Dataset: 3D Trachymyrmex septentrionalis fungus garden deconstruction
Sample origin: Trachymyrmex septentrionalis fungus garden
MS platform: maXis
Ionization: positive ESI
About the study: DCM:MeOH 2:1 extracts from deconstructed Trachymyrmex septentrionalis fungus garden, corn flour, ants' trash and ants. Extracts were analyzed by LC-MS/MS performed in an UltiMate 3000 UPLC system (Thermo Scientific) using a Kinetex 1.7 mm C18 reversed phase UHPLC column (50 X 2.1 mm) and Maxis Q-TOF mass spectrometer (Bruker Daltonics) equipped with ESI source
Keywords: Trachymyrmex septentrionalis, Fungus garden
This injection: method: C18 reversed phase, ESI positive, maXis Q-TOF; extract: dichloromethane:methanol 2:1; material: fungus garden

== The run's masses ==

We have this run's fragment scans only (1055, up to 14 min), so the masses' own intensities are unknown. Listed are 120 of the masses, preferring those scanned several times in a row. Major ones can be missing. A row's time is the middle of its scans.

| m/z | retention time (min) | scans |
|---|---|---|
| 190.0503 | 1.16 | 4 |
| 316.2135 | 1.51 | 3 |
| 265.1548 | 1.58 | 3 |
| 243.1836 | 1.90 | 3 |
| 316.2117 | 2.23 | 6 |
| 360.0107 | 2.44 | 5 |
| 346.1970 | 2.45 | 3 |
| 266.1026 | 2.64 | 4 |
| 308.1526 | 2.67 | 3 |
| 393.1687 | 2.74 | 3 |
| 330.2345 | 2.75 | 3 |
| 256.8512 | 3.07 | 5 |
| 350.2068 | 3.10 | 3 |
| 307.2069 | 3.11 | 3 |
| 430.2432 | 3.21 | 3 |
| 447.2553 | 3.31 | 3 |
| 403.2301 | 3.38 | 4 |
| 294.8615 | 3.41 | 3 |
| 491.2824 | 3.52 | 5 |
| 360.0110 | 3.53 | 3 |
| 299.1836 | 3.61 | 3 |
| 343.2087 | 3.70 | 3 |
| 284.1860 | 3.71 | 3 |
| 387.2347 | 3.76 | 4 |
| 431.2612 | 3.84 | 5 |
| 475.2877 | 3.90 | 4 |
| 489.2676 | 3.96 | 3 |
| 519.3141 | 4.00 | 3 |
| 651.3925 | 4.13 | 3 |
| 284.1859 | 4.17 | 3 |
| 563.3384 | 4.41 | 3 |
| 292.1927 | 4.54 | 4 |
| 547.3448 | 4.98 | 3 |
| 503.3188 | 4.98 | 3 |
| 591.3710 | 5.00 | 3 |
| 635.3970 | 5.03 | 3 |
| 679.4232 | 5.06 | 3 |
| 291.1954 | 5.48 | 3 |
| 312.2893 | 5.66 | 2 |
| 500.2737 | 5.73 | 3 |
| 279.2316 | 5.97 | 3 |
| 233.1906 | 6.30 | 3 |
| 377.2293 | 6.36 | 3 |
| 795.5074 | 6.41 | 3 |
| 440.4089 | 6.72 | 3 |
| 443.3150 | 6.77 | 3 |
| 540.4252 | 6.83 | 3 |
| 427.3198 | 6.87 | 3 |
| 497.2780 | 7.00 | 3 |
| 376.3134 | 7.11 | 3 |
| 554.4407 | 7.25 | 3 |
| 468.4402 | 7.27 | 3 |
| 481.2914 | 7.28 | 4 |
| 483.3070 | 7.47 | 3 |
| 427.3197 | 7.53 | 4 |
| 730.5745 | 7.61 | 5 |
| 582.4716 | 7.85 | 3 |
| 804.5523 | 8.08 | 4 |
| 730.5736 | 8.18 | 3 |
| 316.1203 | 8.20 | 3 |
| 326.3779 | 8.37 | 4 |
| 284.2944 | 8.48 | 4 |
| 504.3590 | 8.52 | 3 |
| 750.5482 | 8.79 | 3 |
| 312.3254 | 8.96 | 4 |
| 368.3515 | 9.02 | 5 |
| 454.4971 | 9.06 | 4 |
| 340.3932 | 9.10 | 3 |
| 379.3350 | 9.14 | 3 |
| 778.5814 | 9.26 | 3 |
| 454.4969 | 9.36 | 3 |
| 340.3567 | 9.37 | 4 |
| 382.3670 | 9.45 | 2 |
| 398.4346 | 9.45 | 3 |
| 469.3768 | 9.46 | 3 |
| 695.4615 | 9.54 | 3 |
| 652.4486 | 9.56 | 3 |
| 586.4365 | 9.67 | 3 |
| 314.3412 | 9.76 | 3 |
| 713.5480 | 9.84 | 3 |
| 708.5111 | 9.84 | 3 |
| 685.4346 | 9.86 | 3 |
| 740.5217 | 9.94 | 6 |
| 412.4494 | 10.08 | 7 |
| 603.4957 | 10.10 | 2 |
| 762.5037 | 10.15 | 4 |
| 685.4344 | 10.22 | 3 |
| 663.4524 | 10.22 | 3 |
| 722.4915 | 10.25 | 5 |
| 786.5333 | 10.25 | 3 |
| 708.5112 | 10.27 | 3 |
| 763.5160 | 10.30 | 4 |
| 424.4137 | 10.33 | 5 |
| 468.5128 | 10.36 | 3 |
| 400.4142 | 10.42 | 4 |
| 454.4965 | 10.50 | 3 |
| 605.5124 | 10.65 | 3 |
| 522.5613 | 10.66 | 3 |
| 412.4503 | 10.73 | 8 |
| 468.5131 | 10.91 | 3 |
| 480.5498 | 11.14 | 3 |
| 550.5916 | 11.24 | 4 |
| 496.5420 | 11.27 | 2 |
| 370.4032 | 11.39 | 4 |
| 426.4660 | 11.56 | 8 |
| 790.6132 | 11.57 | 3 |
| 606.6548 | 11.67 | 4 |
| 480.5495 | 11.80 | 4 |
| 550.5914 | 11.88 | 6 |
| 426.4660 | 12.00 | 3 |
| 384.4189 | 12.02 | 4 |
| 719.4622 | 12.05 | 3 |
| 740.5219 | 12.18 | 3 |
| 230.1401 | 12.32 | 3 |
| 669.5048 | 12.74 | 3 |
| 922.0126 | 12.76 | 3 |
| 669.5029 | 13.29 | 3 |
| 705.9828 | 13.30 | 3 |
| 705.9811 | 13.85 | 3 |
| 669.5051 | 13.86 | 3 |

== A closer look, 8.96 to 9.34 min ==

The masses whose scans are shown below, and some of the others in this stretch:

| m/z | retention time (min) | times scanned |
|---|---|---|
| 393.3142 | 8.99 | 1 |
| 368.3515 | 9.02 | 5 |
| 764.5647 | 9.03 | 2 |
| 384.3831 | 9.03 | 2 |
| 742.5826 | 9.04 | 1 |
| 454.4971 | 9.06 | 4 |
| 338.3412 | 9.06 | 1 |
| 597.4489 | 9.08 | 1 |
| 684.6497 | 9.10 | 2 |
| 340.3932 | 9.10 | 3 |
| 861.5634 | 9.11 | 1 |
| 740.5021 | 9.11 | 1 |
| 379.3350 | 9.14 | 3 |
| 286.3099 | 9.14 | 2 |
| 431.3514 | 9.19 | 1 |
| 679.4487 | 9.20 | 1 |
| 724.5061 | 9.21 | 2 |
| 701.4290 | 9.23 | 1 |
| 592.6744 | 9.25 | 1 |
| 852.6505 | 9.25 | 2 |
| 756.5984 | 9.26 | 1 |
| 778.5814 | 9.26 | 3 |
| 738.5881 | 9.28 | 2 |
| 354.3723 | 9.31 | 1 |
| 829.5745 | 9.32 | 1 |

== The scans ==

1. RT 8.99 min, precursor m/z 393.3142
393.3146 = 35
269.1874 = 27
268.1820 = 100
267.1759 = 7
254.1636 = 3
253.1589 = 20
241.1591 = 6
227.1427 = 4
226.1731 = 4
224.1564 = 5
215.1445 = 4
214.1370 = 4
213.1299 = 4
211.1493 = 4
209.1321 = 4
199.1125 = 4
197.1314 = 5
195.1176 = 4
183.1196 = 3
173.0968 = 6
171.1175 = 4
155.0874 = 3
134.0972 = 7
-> Tentative composition C28H41O+. A better scan would help confirm this.
Structure candidates for C28H40O [M+H]+, most likely first: Ergosta-4,6,8(14),22-tetraen-3-one, CC(C)C(C)C=CC(C)C1CCC2=C3C=CC4=CC(=O)CCC4(C)C3CCC21C, p=17%; CC(C)C(C)C=CC(C)C1CCC2C3C=CC4=CC(=O)CCC4(C)C3=CCC12C, p=9%; 24-methylenecholesta-4,6,8(14)-trien-3-one, C=C(CCC(C)C1CCC2=C3C=CC4=CC(=O)CCC4(C)C3CCC21C)C(C)C, p=4%; none of these, p=70%
Peak formulas, by exact mass: 393.3146 precursor; 268.1820 C19H24O+•; 267.1759 C19H23O+ (loss of C9H18); 253.1589 C18H21O+ (loss of C10H20); 241.1591 C17H21O+ (loss of C11H20); 227.1427 C16H19O+ (loss of C12H22); 215.1445 C15H19O+ (loss of C13H22); 209.1321 C16H17+ (loss of C12H24O); 199.1125 C14H15O+ (loss of C14H26); 173.0968 C12H13O+

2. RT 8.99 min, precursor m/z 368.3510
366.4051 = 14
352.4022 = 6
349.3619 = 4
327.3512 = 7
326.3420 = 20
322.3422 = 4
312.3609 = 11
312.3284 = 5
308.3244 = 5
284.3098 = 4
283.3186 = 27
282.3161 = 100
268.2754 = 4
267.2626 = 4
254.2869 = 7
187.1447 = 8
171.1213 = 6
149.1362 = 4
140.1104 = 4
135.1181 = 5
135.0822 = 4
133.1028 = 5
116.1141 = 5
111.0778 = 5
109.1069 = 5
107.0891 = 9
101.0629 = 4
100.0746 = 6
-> Tentative composition C23H46NO2+.
Peak formulas, by exact mass: 326.3420 C21H44NO+ (loss of C2H2O); 312.3284 C20H42NO+ (loss of C3H4O); 282.3161 C19H40N+ (loss of C4H6O2); 135.1181 C10H15+

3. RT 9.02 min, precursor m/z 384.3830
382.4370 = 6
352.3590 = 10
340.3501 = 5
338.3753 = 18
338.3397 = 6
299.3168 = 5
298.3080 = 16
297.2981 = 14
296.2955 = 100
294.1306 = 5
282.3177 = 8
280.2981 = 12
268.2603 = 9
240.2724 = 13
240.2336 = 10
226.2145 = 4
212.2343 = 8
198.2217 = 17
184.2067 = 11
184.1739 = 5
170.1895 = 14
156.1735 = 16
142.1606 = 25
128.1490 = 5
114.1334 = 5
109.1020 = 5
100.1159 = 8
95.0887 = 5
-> Ion formula C24H50NO2+; adduct and structure open.
Peak formulas, by exact mass: 352.3590 C23H46NO+ (loss of CH4O); 296.2955 C19H38NO+ (loss of C5H12O); 282.3177 C19H40N+ (loss of C5H10O2); 240.2336 C15H30NO+ (loss of C9H20O); 198.2217 C13H28N+ (loss of C11H22O2); 184.2067 C12H26N+; 142.1606 C9H20N+; 109.1020 C8H13+

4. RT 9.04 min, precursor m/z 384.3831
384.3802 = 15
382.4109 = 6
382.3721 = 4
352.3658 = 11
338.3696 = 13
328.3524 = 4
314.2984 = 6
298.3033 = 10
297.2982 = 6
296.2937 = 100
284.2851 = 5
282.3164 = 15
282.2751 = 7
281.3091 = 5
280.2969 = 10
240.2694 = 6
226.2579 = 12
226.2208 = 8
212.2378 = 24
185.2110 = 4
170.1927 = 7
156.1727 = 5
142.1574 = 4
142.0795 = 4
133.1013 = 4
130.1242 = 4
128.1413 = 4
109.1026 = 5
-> Ion formula C24H50NO2+; adduct and structure open.

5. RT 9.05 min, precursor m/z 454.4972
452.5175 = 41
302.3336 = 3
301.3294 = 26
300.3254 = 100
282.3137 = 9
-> Tentative composition C30H64NO+.
Peak formulas, by exact mass: 300.3254 C19H42NO+ (loss of C11H22)

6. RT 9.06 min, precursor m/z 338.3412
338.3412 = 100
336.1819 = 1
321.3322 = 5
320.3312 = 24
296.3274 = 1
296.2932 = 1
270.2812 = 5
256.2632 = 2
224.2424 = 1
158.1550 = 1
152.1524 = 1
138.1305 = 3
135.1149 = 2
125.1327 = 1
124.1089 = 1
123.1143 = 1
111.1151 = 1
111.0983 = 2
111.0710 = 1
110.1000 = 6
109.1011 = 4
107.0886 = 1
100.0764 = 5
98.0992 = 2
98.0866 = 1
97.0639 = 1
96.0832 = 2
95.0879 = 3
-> Ion formula C22H44NO+; adduct and structure open. A better scan would help confirm this.
Peak formulas, by exact mass: 338.3412 precursor; 320.3312 C22H42N+ (loss of H2O); 270.2812 C17H36NO+ (loss of C5H8); 256.2632 C16H34NO+ (loss of C6H10); 158.1550 C9H20NO+ (loss of C13H24); 109.1011 C8H13+; 100.0764 C5H10NO+

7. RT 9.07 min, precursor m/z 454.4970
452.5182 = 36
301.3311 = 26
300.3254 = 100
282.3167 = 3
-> Tentative composition C30H64NO+.
Peak formulas, by exact mass: 300.3254 C19H42NO+ (loss of C11H22)

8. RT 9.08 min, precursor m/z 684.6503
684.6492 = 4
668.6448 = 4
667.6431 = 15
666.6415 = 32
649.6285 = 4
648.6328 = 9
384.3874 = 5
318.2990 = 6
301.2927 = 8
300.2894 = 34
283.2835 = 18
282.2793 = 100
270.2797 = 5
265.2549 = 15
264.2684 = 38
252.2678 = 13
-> A weak lead: Cer 42:0;O4, C42H85NO5, [M+H]+.
Peak formulas, by exact mass: 684.6492 precursor; 666.6415 C42H84NO4+ (loss of H2O); 648.6328 C42H82NO3+ (loss of 2 H2O); 384.3874 C24H50NO2+; 300.2894 C18H38NO2+; 282.2793 C18H36NO+; 270.2797 C17H36NO+; 265.2549 C18H33O+; 264.2684 C18H34N+; 252.2678 C17H34N+

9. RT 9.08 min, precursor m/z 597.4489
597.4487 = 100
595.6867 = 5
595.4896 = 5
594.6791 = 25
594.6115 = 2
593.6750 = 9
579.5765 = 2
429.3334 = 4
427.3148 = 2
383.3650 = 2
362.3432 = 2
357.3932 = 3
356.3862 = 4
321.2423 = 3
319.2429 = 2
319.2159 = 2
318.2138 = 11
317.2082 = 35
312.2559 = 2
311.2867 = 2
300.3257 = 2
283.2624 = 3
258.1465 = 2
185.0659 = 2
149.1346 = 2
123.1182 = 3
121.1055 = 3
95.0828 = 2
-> Tentative composition C36H62NaO5+.

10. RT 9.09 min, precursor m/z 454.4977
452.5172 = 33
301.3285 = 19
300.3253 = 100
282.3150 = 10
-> Tentative composition C30H64NO+.
Peak formulas, by exact mass: 300.3253 C19H42NO+ (loss of C11H22); 282.3150 C19H40N+ (loss of C11H24O)

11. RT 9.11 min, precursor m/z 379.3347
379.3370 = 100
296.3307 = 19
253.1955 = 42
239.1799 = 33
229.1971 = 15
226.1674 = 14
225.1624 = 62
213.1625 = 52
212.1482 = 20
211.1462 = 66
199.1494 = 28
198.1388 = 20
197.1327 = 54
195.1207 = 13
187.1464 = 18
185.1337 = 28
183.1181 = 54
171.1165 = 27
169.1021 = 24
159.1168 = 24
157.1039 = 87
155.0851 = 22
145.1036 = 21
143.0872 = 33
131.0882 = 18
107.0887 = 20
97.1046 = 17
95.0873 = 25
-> Tentative composition C28H43+. A better scan would help confirm this.

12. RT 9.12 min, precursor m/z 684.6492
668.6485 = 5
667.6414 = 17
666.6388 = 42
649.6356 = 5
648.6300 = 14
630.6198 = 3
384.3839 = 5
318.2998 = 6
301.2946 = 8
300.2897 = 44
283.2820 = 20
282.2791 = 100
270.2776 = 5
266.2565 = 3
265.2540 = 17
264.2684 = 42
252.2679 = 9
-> A weak lead: Cer 42:0;O4, C42H85NO5, [M+H]+.
Peak formulas, by exact mass: 666.6388 C42H84NO4+ (loss of H2O); 648.6300 C42H82NO3+ (loss of 2 H2O); 384.3839 C24H50NO2+; 318.2998 C18H40NO3+; 300.2897 C18H38NO2+; 282.2791 C18H36NO+; 265.2540 C18H33O+; 264.2684 C18H34N+; 252.2679 C17H34N+

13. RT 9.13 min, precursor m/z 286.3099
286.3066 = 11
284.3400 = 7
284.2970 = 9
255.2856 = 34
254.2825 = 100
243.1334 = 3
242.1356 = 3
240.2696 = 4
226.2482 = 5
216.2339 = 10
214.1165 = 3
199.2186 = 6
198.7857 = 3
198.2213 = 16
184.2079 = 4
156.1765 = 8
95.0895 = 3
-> Ion formula C18H40NO+; adduct and structure open. A better scan would help confirm this.

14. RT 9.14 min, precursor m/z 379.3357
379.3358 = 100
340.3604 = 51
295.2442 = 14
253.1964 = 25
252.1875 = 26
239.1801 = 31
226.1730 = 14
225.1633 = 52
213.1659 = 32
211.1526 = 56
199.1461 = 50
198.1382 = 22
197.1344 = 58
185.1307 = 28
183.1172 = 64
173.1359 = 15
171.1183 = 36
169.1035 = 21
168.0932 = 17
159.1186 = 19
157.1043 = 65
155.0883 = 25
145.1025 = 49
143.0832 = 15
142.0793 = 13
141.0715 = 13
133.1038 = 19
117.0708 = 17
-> Ion formula C28H43+; adduct and structure open. A better scan would help confirm this.

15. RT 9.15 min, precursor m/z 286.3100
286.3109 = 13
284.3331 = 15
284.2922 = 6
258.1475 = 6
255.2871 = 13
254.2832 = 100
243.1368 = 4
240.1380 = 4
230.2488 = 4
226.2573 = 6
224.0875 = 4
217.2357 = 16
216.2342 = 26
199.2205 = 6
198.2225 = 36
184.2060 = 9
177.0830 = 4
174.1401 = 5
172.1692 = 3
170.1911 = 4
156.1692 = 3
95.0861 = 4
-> Ion formula C18H40NO+; adduct and structure open. A better scan would help confirm this.

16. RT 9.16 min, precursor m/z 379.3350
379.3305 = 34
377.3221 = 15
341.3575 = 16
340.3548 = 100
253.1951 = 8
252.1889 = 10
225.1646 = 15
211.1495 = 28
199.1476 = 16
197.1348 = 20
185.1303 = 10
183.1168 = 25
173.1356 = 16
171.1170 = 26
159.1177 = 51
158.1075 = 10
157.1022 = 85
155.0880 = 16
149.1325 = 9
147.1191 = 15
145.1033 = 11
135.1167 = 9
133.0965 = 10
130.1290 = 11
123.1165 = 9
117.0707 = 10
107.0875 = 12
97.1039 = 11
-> Ion formula C28H43+; adduct and structure open. Likely class: Steroids and steroid derivatives.
Peak formulas, by exact mass: 253.1951 C19H25+ (loss of C9H18); 225.1646 C17H21+ (loss of C11H22); 211.1495 C16H19+ (loss of C12H24); 199.1476 C15H19+ (loss of C13H24); 183.1168 C14H15+ (loss of C14H28); 171.1170 C13H15+; 159.1177 C12H15+; 157.1022 C12H13+; 149.1325 C11H17+; 135.1167 C10H15+; 123.1165 C9H15+; 117.0707 C9H9+

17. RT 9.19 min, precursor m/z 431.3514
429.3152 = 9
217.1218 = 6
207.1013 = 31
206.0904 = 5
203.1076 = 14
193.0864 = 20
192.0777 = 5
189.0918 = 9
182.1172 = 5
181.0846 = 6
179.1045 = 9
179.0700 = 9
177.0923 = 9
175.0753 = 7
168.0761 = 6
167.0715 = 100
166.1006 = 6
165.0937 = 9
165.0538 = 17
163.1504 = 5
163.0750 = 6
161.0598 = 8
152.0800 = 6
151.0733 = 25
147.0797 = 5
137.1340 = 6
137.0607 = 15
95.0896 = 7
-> Tentative composition C28H47O3+.
Structure candidates for C28H46O3 [M+H]+, most likely first: CC1=C(C)C2=C(CCC(C)(CCCC(C)CCCC(C)CCCC(C)C)O2)C(=O)C1=O, p=11%; CC(=CCC1=C(O)C(C)=C(C)C(=O)C1=O)CCCC(C)CCCC(C)CCCC(C)C, p=6%; Cc1c(O)cc2c(c1C)OC(C)(CCCC(C)CCCC(C)CCCC(C)C)CC2=O, p=5%; Cc1c(O)cc2c(c1C=O)OC(C)(CCCC(C)CCCC(C)CCCC(C)C)CC2, p=3%; none of these, p=75%
Peak formulas, by exact mass: 217.1218 C14H17O2+; 207.1013 C12H15O3+; 203.1076 C13H15O2+; 193.0864 C11H13O3+; 189.0918 C12H13O2+; 179.0700 C10H11O3+; 177.0923 C11H13O2+; 175.0753 C11H11O2+; 167.0715 C9H11O3+; 163.0750 C10H11O2+; 161.0598 C10H9O2+; 137.1340 C10H17+; 137.0607 C8H9O2+

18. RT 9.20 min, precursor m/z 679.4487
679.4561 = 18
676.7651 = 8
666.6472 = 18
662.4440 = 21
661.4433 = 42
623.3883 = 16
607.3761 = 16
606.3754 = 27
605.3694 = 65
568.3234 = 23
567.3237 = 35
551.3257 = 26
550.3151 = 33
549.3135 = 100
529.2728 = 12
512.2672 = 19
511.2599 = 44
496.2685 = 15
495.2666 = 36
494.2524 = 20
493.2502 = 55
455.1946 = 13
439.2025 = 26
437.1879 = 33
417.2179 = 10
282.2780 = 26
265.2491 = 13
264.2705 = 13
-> Losses from the precursor: H2O to 661.4433, C4H8 to 623.3883.

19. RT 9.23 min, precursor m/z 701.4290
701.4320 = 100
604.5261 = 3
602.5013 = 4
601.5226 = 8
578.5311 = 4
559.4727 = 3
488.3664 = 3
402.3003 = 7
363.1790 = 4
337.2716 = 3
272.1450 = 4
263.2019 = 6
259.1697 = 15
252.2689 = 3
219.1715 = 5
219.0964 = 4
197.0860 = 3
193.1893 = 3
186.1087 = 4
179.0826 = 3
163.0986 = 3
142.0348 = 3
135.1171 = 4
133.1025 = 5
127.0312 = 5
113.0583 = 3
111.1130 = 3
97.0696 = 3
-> Low-mass fragments fit 135.1171 C10H15+, 133.1025 C10H13+.

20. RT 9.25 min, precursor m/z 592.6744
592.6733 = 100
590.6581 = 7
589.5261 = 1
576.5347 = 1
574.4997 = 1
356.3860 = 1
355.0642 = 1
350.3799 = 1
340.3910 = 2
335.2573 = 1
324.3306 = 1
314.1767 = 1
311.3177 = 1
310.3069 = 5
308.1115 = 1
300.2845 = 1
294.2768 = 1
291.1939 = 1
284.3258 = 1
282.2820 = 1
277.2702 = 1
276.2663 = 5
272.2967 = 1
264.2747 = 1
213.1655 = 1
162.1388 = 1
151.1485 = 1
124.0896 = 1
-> Tentative composition C41H86N+.

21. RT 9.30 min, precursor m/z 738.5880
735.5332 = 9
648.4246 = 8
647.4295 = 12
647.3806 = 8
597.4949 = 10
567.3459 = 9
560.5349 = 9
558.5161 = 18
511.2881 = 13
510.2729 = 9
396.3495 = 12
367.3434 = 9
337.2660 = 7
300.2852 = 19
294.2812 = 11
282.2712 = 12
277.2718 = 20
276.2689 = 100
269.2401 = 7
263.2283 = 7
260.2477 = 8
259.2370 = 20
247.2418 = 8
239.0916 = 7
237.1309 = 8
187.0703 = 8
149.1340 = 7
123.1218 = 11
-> Likely the lipid HexCer 37:3;O2 (C43H79NO8, [M+H]+).
Peak formulas, by exact mass: 558.5161 C41H66+•; 396.3495 C24H46NO3+; 294.2812 C19H36NO+; 276.2689 C19H34N+; 247.2418 C18H31+; 239.0916 C12H15O5+; 149.1340 C11H17+

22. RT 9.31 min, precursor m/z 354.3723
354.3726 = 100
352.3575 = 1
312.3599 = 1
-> Ion formula C23H48NO+; adduct and structure open. A better scan would help confirm this.

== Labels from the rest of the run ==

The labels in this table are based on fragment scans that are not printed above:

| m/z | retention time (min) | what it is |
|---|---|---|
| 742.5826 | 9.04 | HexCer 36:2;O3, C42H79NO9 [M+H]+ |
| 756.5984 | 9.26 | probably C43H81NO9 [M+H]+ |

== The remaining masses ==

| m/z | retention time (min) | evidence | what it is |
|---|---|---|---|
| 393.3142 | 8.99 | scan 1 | tentatively C28H41O+ |
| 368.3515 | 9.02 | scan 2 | tentatively C23H46NO2+ |
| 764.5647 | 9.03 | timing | probably [M+Na]+ of the molecule that gives 742.5826 (HexCer 36:2;O3) |
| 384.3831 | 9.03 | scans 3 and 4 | C24H50NO2+ |
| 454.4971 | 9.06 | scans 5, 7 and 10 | tentatively C30H64NO+ |
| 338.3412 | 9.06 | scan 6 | probably C22H44NO+ |
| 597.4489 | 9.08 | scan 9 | tentatively C36H62NaO5+ |
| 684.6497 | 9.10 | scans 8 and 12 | tentatively Cer 42:0;O4, C42H85NO5 [M+H]+ |
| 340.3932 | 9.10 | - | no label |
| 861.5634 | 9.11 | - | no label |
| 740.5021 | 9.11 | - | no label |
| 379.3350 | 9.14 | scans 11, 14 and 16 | tentatively C28H43+ |
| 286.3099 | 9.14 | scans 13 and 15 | probably C18H40NO+ |
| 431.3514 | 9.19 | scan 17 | tentatively C28H47O3+ |
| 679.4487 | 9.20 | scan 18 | no label |
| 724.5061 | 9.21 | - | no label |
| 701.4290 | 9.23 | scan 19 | no label |
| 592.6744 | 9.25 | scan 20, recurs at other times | tentatively C41H86N+ (perhaps background, or a peak's tail) |
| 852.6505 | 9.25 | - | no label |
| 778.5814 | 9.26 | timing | probably [M+Na]+ of the molecule that gives 756.5984 (C43H81NO9) |
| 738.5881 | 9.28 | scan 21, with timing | likely HexCer 37:3;O2, C43H79NO8 [M+H]+, though it may just be [M+H-H2O]+ of the molecule that gives 756.5984 (C43H81NO9) |
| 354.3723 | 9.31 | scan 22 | probably C23H48NO+ |
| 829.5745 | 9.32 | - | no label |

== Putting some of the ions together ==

- At 9.04 min, 2 masses probably come from one molecule, HexCer 36:2;O3 (C42H79NO9): 742.5826 [M+H]+ and 764.5647 [M+Na]+.
- At 9.26 min, 2 masses probably come from one molecule, C43H81NO9: 756.5984 [M+H]+ and 778.5814 [M+Na]+.